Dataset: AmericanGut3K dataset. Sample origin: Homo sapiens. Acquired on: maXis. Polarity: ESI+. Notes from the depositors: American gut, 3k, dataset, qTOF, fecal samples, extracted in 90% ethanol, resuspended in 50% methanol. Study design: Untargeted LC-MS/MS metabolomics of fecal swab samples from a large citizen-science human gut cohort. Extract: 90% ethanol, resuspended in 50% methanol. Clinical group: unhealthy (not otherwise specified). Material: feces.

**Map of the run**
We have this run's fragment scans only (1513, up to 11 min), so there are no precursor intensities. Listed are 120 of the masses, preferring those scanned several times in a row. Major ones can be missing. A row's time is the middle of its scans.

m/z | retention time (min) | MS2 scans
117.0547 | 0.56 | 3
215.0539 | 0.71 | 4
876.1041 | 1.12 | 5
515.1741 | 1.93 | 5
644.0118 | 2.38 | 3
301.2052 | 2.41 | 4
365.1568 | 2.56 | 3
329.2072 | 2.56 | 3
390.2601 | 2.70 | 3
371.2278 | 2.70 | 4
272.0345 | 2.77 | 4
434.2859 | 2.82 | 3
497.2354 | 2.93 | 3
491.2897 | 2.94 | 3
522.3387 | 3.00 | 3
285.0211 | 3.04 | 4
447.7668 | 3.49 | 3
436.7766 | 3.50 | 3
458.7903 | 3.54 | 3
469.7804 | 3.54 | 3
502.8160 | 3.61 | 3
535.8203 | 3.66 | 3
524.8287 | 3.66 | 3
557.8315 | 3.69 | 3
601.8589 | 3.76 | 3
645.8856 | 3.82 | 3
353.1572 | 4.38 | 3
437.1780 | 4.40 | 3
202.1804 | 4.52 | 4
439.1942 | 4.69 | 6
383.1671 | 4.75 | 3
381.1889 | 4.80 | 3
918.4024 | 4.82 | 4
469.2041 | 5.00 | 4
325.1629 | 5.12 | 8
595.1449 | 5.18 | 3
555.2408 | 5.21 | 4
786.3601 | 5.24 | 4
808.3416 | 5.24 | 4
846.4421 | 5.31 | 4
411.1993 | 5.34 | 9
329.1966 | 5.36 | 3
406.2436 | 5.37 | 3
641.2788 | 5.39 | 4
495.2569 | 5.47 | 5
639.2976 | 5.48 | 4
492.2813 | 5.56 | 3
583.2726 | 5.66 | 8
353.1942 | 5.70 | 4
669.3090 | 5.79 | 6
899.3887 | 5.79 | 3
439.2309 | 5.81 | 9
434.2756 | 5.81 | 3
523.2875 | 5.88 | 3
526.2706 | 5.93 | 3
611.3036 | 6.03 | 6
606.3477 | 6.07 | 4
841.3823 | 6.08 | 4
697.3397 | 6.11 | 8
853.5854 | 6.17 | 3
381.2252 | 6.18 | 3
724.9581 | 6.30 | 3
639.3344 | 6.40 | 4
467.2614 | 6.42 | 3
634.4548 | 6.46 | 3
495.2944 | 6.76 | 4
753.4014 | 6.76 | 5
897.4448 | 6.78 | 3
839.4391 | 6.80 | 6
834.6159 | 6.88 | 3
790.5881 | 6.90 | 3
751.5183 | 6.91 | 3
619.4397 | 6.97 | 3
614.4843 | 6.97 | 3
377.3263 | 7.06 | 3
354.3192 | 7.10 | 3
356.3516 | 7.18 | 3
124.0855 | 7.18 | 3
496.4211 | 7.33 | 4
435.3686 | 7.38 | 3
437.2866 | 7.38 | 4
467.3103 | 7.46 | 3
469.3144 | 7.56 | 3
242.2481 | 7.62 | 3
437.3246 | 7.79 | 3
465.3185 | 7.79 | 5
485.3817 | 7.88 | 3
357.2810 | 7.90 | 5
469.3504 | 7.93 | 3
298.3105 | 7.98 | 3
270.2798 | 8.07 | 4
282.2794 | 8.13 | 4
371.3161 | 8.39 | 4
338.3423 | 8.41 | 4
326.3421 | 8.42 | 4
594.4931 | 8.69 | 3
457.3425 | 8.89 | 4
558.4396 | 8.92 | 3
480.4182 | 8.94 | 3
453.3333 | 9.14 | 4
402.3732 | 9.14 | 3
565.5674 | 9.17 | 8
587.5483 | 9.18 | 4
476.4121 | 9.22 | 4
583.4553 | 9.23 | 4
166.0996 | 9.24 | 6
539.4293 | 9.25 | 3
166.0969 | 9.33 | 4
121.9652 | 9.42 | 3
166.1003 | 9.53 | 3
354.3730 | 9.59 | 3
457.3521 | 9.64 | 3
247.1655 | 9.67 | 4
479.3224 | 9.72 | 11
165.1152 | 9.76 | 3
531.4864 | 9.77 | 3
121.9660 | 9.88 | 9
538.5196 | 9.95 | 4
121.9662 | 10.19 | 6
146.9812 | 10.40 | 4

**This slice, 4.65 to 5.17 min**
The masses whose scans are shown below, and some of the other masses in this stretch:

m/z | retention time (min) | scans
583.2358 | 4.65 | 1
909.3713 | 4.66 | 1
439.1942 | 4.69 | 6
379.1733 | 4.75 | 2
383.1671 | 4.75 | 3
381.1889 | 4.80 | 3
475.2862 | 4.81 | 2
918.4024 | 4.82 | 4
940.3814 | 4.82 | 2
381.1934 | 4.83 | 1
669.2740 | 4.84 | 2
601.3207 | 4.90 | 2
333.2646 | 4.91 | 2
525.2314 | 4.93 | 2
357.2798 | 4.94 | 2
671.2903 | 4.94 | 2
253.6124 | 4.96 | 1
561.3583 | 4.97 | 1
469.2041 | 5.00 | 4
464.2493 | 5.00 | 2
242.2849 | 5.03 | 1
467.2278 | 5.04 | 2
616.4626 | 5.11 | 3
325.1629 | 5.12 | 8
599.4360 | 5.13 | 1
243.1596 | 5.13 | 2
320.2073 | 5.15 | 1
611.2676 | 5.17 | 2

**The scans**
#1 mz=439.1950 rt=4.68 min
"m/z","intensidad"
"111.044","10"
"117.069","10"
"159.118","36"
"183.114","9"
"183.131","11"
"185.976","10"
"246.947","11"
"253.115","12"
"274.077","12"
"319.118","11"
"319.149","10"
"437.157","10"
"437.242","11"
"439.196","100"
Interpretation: Ion formula probably C20H32NaO9+. This scan alone may not settle the call.

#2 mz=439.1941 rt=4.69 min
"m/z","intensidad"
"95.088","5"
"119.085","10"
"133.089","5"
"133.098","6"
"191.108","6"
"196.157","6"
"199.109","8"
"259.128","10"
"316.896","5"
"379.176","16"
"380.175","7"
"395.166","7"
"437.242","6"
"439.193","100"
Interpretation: Ion formula probably C20H32NaO9+.

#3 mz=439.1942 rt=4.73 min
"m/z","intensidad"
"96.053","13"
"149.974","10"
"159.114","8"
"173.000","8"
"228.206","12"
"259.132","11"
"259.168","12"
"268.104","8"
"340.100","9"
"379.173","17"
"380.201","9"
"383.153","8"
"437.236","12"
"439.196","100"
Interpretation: Ion formula probably C20H32NaO9+. This scan alone may not settle the call.

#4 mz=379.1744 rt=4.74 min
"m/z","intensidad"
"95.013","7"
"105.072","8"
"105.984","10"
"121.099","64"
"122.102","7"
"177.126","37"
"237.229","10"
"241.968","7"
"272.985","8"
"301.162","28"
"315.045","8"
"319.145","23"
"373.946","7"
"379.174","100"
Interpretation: Ion formula probably C20H27O7+.

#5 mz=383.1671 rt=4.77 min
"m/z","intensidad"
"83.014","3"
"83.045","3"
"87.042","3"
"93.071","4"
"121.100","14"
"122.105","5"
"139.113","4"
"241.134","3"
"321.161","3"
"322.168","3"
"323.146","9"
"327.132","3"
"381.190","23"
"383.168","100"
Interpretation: Ion formula probably C17H28NaO8+.

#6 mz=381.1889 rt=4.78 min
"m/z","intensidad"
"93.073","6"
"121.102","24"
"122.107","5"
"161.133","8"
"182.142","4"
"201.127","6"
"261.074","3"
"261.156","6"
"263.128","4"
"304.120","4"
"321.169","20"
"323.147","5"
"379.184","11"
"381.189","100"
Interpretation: C18H30NaO7+; most likely C18H30O7 as [M+Na]+. No structure assigned. This scan alone may not settle the call.
Peaks: 121.102: C9H13+; 161.133: C12H17+; 201.127: C14H17O+; 263.128: C15H19O4+; 321.169: C18H25O5+

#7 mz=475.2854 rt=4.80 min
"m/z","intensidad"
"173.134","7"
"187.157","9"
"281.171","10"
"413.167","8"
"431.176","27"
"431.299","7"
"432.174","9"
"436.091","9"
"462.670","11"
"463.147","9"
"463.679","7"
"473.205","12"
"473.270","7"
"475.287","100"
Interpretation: Ion formula probably C28H43O4S+. This scan alone may not settle the call.

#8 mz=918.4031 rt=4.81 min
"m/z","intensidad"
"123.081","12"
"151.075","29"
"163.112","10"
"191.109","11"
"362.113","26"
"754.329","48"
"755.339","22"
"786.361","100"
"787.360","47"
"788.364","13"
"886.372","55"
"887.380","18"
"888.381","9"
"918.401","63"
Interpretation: Mass differences fit CH4O to 886.372, C5H8O4 to 786.361. By mass alone: 163.112 C11H15O+, 123.081 C8H11O+.

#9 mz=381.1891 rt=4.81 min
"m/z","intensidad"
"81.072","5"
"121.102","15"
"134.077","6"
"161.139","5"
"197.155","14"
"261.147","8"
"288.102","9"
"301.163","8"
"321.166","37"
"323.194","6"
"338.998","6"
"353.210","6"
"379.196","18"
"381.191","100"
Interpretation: Mass differences fit C2H4O2 to 321.166. By mass alone: 161.139 C6H17N4O+, 121.102 C9H13+.

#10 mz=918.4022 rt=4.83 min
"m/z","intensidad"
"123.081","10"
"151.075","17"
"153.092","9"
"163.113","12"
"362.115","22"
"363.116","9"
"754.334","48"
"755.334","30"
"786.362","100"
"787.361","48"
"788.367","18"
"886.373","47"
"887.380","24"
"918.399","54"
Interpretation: Mass differences fit CH4O to 886.373, C5H8O4 to 786.362. By mass alone: 123.081 C8H11O+.

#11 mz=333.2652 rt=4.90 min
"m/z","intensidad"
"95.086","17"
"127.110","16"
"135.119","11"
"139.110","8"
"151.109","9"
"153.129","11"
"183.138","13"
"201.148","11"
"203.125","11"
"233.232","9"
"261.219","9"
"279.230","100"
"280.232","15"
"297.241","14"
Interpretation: Ion formula C18H37O5+; adduct and structure open. This scan alone may not settle the call.
Possible structures for C18H36O5 [M+H]+ (probability): Isophloionolic acid, O=C(O)CCCCCCCC(O)C(O)CCCCCCCCO, p=0.12; 9,10,13-trihydroxystearic acid, CCCCCC(O)CCC(O)C(O)CCCCCCCC(=O)O, p=0.04; 9,10,12-trihydroxyoctadecanoic acid, CCCCCCC(O)CC(O)C(O)CCCCCCCC(=O)O, p=0.03; not listed, p=0.81
Peaks: 95.086: C7H11+; 183.138: C11H19O2+; 201.148: C11H21O3+ (loss of C7H16O2); 279.230: C18H31O2+ (loss of 3 H2O); 297.241: C18H33O3+ (loss of 2 H2O)

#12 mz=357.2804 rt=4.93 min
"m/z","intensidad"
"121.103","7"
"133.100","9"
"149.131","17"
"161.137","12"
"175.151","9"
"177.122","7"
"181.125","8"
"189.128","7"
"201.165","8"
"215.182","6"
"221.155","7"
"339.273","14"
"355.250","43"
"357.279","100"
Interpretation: Ion formula C24H37O2+; adduct and structure open. This scan alone may not settle the call.

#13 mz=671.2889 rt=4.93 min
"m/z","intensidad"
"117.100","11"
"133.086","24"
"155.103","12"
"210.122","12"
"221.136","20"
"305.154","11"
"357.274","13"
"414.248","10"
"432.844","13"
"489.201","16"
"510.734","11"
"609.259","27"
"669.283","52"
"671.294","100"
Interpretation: By mass alone: 133.086 C6H13O3+. Commonly read as 133.086 (polyethylene glycol unit), though other structures fit.

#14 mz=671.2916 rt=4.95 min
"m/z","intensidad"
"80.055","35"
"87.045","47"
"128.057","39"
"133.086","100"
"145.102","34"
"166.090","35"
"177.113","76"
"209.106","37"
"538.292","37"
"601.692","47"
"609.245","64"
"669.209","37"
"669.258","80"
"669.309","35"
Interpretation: By mass alone: 145.102 C11H13+, 133.086 C6H13O3+, 87.045 C4H7O2+. Commonly read as 133.086 (polyethylene glycol unit), though other structures fit.

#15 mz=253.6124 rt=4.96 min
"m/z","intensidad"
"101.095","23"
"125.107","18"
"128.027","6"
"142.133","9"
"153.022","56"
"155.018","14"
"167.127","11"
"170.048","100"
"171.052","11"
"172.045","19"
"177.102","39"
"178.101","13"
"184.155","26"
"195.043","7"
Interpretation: Unknown.

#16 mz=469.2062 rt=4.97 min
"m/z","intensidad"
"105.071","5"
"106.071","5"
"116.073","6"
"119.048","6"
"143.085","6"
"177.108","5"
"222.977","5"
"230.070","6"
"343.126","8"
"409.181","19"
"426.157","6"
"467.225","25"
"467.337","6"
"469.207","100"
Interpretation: Ion formula probably C21H34NaO10+. This scan alone may not settle the call.

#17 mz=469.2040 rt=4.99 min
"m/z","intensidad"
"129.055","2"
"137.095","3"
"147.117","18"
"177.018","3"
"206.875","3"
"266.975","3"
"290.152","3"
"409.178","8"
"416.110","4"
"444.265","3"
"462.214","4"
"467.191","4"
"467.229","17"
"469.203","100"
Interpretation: Ion formula probably C21H34NaO10+. This scan alone may not settle the call.

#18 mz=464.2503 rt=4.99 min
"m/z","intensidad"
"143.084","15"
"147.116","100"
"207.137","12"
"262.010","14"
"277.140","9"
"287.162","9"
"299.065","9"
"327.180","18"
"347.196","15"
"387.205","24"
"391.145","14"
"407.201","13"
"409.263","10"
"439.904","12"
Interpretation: C21H38NO10+; most likely C21H34O10 as [M+NH4]+. No structure assigned. This scan alone may not settle the call.
Peaks: 147.116: C11H15+; 207.137: C13H19O2+; 287.162: C18H23O3+; 327.180: C17H27O6+ (loss of C4H11NO4)

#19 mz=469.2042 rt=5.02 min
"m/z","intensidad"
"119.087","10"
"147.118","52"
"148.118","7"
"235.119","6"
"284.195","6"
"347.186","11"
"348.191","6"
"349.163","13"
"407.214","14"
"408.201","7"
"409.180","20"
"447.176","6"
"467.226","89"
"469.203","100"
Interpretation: Appears at about the same time as scan 18, and the two masses fit one molecule, C21H34O10, as [M+NH4]+ there and [M+Na]+ here. That would make the ion C21H34NaO10+.

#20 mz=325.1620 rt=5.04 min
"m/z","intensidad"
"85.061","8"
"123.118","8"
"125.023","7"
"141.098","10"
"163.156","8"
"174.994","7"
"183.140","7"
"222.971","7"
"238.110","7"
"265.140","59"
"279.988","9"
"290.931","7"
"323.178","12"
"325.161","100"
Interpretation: Ion formula probably C15H26NaO6+. This scan alone may not settle the call.

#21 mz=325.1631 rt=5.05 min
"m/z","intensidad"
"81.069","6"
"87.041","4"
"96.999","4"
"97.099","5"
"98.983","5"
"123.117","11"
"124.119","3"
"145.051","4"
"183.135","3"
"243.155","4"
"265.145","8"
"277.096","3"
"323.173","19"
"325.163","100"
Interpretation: Ion formula probably C15H26NaO6+. This scan alone may not settle the call.

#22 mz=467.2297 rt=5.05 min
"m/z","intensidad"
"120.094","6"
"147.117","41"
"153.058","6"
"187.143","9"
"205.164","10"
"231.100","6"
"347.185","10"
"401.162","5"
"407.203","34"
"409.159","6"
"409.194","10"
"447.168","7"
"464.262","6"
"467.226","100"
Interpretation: By mass alone: 147.117 C11H15+.

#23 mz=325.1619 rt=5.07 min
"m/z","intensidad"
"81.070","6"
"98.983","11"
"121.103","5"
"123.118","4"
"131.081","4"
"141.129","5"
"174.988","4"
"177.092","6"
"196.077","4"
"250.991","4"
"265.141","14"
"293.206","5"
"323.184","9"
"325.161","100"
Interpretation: Ion formula probably C15H26NaO6+.

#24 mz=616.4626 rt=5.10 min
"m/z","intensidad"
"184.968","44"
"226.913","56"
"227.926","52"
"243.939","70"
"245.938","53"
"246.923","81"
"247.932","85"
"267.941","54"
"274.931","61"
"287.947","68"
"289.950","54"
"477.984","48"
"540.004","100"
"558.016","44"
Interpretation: Ion formula probably C30H66NO11+. This scan alone may not settle the call. Much of the strong signal is not assigned to this ion.

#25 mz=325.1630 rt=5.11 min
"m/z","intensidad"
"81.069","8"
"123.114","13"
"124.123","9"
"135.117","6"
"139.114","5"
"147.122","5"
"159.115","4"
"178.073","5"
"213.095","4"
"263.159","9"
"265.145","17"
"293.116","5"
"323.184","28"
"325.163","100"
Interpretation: Ion formula probably C15H26NaO6+. This scan alone may not settle the call.

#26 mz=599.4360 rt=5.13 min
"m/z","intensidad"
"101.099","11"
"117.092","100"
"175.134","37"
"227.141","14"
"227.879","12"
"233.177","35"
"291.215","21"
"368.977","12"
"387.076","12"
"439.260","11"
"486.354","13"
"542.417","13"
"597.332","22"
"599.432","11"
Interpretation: [M+H]+ of C30H62O11; best candidate, uncertain: PPG (10), CC(O)COC(C)COC(C)COC(C)COC(C)COC(C)COC(C)COC(C)COC(C)COC(C)CO.

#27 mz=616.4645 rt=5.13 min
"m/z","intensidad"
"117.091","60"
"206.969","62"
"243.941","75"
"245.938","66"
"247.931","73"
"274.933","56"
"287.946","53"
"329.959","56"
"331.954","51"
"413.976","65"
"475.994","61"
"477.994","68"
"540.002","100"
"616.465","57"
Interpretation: Elutes with scan 26, and together they fit one molecule, C30H62O11, as [M+H]+ there and [M+NH4]+ here. The ion is then C30H66NO11+.

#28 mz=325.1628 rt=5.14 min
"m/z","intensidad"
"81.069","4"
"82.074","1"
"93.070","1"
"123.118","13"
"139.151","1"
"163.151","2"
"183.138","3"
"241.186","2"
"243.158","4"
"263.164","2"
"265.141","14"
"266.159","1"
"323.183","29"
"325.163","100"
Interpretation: Ion formula probably C15H26NaO6+. This scan alone may not settle the call.
Peaks: 81.069: C6H9+; 93.070: C7H9+; 123.118: C9H15+; 183.138: C11H19O2+ (loss of C4H7NaO4); 243.158: C13H23O4+ (loss of C2H3NaO2); 265.141: C13H22NaO4+ (loss of C2H4O2); 325.163: precursor

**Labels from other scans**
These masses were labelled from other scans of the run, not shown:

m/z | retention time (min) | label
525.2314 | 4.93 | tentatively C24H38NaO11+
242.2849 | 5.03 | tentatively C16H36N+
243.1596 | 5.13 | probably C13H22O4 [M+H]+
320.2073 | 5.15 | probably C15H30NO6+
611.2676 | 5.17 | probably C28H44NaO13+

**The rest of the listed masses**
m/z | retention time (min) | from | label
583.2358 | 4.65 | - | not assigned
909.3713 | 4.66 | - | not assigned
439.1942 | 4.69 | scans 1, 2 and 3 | tentatively C20H32NaO9+
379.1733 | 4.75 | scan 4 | tentatively C20H27O7+
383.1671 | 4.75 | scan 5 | tentatively C17H28NaO8+
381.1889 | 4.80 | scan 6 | probably C18H30O7 [M+Na]+
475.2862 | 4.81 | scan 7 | tentatively C28H43O4S+
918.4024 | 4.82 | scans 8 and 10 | not assigned
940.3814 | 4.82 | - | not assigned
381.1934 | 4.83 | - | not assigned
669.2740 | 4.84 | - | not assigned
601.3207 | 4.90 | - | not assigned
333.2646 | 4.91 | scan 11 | probably C18H37O5+
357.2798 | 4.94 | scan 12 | probably C24H37O2+
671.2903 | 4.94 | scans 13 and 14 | not assigned
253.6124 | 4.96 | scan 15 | not assigned
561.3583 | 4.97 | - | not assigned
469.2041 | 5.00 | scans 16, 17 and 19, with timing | probably [M+Na]+ of the molecule that gives 464.2493 (C21H34O10)
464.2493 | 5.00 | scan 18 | probably C21H34O10 [M+NH4]+
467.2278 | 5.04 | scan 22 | not assigned
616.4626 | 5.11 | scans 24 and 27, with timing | probably [M+NH4]+ of the molecule that gives 599.4360 (tentatively PPG (10)), usually a lab contaminant
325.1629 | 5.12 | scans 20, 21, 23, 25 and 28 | tentatively C15H26NaO6+
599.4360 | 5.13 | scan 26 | tentatively PPG (10), C30H62O11 [M+H]+, usually a lab contaminant

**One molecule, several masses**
- At 5.00 min, 2 masses probably come from one molecule, C21H34O10: 464.2493 [M+NH4]+ and 469.2041 [M+Na]+.
- At 5.13 min, 2 masses probably come from one molecule, tentatively PPG (10) (C30H62O11), usually a lab contaminant: 599.4360 [M+H]+ and 616.4626 [M+NH4]+.